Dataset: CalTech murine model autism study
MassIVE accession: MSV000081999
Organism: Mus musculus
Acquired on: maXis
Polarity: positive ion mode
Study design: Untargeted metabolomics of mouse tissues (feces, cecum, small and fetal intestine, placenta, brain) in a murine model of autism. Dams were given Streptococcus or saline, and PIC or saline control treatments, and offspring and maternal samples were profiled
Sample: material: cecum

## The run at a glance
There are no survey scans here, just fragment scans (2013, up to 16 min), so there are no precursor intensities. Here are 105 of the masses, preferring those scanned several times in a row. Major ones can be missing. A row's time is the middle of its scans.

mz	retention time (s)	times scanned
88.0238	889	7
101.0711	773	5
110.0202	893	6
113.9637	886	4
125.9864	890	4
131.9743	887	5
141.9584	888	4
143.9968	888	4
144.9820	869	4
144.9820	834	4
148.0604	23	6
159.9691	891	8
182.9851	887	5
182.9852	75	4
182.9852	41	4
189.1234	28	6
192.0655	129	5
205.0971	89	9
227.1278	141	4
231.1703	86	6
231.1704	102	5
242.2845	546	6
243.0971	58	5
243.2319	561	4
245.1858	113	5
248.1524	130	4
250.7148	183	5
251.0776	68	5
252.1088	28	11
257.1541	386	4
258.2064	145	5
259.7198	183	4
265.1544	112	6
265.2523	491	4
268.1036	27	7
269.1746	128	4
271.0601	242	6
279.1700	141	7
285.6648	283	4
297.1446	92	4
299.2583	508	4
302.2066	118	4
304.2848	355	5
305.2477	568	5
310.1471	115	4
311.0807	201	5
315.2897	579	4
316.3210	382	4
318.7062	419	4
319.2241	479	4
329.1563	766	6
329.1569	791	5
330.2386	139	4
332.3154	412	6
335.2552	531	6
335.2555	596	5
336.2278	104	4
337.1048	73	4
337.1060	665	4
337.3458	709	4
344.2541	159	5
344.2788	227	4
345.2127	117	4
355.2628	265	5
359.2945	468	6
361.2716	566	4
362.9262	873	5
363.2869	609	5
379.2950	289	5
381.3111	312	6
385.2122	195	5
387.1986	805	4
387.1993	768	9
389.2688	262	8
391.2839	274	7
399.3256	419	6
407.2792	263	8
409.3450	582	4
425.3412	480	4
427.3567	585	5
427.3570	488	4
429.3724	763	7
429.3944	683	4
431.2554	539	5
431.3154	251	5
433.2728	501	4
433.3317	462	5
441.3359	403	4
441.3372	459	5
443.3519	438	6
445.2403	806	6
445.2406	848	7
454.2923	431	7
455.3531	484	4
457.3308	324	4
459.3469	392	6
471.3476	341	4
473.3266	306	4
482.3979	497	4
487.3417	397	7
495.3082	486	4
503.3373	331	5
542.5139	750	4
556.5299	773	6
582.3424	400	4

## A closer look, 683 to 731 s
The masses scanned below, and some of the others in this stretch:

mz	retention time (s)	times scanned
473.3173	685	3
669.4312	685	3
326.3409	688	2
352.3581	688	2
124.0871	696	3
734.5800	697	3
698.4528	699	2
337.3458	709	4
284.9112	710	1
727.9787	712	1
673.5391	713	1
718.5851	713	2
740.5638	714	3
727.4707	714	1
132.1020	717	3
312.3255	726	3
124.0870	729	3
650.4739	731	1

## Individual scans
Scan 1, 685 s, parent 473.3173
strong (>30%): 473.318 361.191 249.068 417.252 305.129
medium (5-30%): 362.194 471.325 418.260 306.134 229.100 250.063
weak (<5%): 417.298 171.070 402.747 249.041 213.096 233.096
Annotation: Likely formula C29H45O3P ([M+H]+, ion C29H46O3P+). Likely class: Benzene and substituted derivatives.
Possible structures for C29H45O3P [M+H]+ (probability): CC(C)(C)c1ccc(OP(C)(=O)Oc2ccc(C(C)(C)C)cc2C(C)(C)C)c(C(C)(C)C)c1 (0.25); bis(2,4-ditert-butylphenyl) methyl phosphite, COP(Oc1ccc(C(C)(C)C)cc1C(C)(C)C)Oc1ccc(C(C)(C)C)cc1C(C)(C)C (0.14); Cc1cc(C(C)(C)C)c(OP(O)Oc2ccc(C(C)(C)C)cc2C(C)(C)C)c(C(C)(C)C)c1 (0.11); something else (0.50)
Fragment ions: 305.129 C17H22O3P+; 361.191 C21H30O3P+; 417.252 C25H38O3P+ loss of C4H8; 473.318 C29H46O3P+ precursor

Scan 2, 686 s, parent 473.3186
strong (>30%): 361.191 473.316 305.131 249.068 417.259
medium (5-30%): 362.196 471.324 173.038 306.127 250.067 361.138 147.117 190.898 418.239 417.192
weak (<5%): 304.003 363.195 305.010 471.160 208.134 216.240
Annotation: Likely formula C29H45O3P ([M+H]+, ion C29H46O3P+). Likely class: Benzene and substituted derivatives.
Possible structures for C29H45O3P [M+H]+ (probability): CC(C)(C)c1ccc(OP(C)(=O)Oc2ccc(C(C)(C)C)cc2C(C)(C)C)c(C(C)(C)C)c1 (0.25); bis(2,4-ditert-butylphenyl) methyl phosphite, COP(Oc1ccc(C(C)(C)C)cc1C(C)(C)C)Oc1ccc(C(C)(C)C)cc1C(C)(C)C (0.14); Cc1cc(C(C)(C)C)c(OP(O)Oc2ccc(C(C)(C)C)cc2C(C)(C)C)c(C(C)(C)C)c1 (0.11); something else (0.50)
Fragment ions: 147.117 C11H15+; 305.131 C17H22O3P+; 361.191 C21H30O3P+; 473.316 C29H46O3P+ precursor

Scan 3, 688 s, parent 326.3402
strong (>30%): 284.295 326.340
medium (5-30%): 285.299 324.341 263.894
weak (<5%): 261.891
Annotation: Tentative composition C21H44NO+. This scan alone may not settle the call.
Fragment ions: 284.295 C18H38NO+ loss of C3H6; 326.340 C21H44NO+ precursor

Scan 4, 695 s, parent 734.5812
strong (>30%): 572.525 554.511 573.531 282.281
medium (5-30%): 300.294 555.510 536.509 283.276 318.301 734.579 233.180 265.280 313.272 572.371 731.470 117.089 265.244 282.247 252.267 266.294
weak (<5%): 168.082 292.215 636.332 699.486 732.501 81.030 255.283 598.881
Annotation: Likely formula C40H79NO10 ([M+H]+, ion C40H80NO10+). Likely class: Sphingolipids.
Fragment ions: 252.267 C17H34N+; 313.272 C19H37O3+; 318.301 C18H40NO3+; 554.511 C34H68NO4+; 555.510 C38H67O2+; 572.525 C34H70NO5+; 734.579 C40H80NO10+ precursor

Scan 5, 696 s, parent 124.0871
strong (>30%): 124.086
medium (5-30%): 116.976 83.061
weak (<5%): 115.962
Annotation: Composition C6H10N3+; not identified further. This scan alone may not settle the call.

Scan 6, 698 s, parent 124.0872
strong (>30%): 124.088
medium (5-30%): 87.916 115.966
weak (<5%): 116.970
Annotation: Tentative composition C6H10N3+.

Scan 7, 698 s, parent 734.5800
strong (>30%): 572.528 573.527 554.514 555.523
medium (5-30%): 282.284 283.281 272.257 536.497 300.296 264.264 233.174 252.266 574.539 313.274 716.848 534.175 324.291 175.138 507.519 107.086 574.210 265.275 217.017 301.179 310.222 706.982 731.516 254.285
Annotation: Probably HexCer 34:0;O4, C40H79NO10, as [M+H]+.
Fragment ions: 107.086 C8H11+; 233.174 C12H25O4+; 252.266 C17H34N+; 254.285 C17H36N+; 272.257 C16H34NO2+; 301.179 C19H25O3+; 310.222 C14H32NO6+; 313.274 C19H37O3+; 324.291 C20H38NO2+; 554.514 C34H68NO4+; 572.528 C34H70NO5+; 573.527 C38H69O3+; 574.539 C34H72NO5+

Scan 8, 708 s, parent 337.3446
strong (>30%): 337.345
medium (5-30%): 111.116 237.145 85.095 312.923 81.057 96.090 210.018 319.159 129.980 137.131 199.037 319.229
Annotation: Tentative composition C23H45O+. This scan alone may not settle the call.

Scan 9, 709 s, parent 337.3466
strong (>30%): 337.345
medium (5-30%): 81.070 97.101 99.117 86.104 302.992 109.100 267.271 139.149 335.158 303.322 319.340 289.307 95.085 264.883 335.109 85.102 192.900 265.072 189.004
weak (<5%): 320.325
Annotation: Tentative composition C23H45O+.

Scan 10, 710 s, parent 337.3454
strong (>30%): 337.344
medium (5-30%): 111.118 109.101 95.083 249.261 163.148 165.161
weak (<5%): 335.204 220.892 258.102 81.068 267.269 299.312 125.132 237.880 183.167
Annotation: Tentative composition C23H45O+. This scan alone may not settle the call.

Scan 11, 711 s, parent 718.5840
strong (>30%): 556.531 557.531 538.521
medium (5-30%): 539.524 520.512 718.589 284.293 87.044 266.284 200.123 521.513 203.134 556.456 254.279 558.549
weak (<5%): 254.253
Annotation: Tentatively the lipid HexCer 34:0;O3 (C40H79NO9, [M+H]+).
Fragment ions: 87.044 C4H7O2+; 266.284 C18H36N+; 284.293 C18H38NO+; 538.521 C34H68NO3+; 556.456 C32H62NO6+; 556.531 C34H70NO4+; 557.531 C38H69O2+; 558.549 C34H72NO4+; 718.589 C40H80NO9+ precursor

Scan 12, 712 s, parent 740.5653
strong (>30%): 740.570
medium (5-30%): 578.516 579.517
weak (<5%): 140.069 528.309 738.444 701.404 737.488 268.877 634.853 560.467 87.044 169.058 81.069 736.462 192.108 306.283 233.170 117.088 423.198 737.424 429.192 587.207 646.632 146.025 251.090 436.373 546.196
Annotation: Comes out with scan 11, and the two masses fit one molecule, C40H79NO9, as [M+H]+ there and [M+Na]+ here. Tentatively the lipid HexCer 34:0;O3 (C40H79NO9, [M+Na]+).

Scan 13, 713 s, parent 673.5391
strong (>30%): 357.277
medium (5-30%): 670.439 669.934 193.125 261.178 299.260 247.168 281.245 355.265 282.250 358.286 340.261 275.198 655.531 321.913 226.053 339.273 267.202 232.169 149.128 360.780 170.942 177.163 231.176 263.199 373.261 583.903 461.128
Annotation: Likely CCCCCCCCC=CCCCCCCCC(=O)OC1CCC2(C)C(C1)CC(O)C1C2CC(O)C2(C)C(C(C)CCC(=O)O)CCC12 or a close isomer (C42H72O6, [M+H]+). Likely class: Steroids and steroid derivatives.
Fragment ions: 177.163 C13H21+; 231.176 C16H23O+; 247.168 C16H23O2+; 263.199 C17H27O2+; 275.198 C18H27O2+; 281.245 C18H33O2+; 299.260 C18H35O3+; 355.265 C24H35O2+; 357.277 C24H37O2+; 655.531 C42H71O5+ loss of H2O

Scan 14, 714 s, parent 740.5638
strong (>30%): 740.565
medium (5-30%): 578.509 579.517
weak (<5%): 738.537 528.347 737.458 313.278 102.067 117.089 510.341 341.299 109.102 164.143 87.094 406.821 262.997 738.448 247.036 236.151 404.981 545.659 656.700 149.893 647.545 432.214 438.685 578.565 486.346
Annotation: Elutes with scan 11, and together they fit one molecule, C40H79NO9, as [M+H]+ there and [M+Na]+ here. So this ion is probably C40H79NNaO9+.

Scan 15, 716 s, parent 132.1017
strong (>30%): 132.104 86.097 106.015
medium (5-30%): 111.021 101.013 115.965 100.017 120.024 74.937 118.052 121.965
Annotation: Losses from the precursor: CH2O2 to 86.097. By mass alone: 86.097 C5H12N+. No formula scored well. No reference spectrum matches.

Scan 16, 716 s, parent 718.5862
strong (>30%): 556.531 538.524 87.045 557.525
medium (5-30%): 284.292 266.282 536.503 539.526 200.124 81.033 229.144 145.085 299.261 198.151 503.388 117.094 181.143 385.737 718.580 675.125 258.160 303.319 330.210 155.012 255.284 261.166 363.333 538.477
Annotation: Tentatively the lipid HexCer 34:0;O3 (C40H79NO9, [M+H]+). This scan alone may not settle the call.
Fragment ions: 81.033 C5H5O+; 87.045 C4H7O2+; 145.085 C7H13O3+; 229.144 C12H21O4+; 266.282 C18H36N+; 284.292 C18H38NO+; 536.503 C34H66NO3+; 538.477 C33H64NO4+; 556.531 C34H70NO4+; 557.525 C38H69O2+; 718.580 C40H80NO9+ precursor

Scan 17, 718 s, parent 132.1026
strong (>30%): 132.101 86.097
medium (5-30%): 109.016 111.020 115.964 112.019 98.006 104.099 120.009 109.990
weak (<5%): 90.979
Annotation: Likely formula C6H13NO2 ([M+H]+, ion C6H14NO2+).

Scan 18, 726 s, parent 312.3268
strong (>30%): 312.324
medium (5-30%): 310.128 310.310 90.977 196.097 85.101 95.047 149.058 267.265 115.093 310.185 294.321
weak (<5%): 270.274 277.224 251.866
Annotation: Tentative composition C20H42NO+. This scan alone may not settle the call.

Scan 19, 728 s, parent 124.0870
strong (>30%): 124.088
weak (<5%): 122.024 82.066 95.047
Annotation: Likely formula C6H9N3 ([M+H]+, ion C6H10N3+).
Possible structures for C6H9N3 [M+H]+ (probability): 2-amino-4,6-dimethylpyrimidine, Cc1cc(C)nc(N)n1 (0.38); 7-methyl-5H-1,3-diazepin-2-amine, CC1=CCC=NC(N)=N1 (0.12); 3-propyl-1,2,4-triazacyclohexa-3,5,6-triene, CCCC1=NC=C=NN1 (0.05); something else (0.45)
Fragment ions: 82.066 C5H8N+ loss of CH2N2; 124.088 C6H10N3+ precursor

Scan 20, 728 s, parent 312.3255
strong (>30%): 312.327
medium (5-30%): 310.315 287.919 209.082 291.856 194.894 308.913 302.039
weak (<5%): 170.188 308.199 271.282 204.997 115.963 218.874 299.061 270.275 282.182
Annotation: Tentative composition C20H42NO+. This scan alone may not settle the call.

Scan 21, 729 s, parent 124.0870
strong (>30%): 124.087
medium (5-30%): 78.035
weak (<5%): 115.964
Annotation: Tentative composition C6H10N3+. This scan alone may not settle the call.

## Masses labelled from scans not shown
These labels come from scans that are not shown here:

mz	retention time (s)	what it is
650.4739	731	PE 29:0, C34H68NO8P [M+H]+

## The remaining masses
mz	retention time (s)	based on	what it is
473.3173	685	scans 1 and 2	probably C29H45O3P [M+H]+
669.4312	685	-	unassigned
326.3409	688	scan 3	tentatively C21H44NO+
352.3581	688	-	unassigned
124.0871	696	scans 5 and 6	probably C6H10N3+
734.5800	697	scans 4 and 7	likely HexCer 34:0;O4, C40H79NO10 [M+H]+
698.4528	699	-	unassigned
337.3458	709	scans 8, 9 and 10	tentatively C23H45O+
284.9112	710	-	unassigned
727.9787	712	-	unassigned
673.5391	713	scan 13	likely CCCCCCCCC=CCCCCCCCC(=O)OC1CCC2(C)C(C1)CC(O)C1C2CC(O)C2(C)C(C(C)CCC(=O)O)CCC12 or an isomer, C42H72O6 [M+H]+
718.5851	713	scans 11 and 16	tentatively HexCer 34:0;O3, C40H79NO9 [M+H]+
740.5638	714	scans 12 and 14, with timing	probably [M+Na]+ of the molecule that gives 718.5851 (tentatively HexCer 34:0;O3)
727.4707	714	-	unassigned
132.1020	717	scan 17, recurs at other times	probably C6H13NO2 [M+H]+ (perhaps background, or a peak's tail)
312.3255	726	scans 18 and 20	tentatively C20H42NO+
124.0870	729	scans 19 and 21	probably C6H9N3 [M+H]+

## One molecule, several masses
- At 713 s, 2 masses probably come from one molecule, tentatively HexCer 34:0;O3 (C40H79NO9): 718.5851 [M+H]+ and 740.5638 [M+Na]+.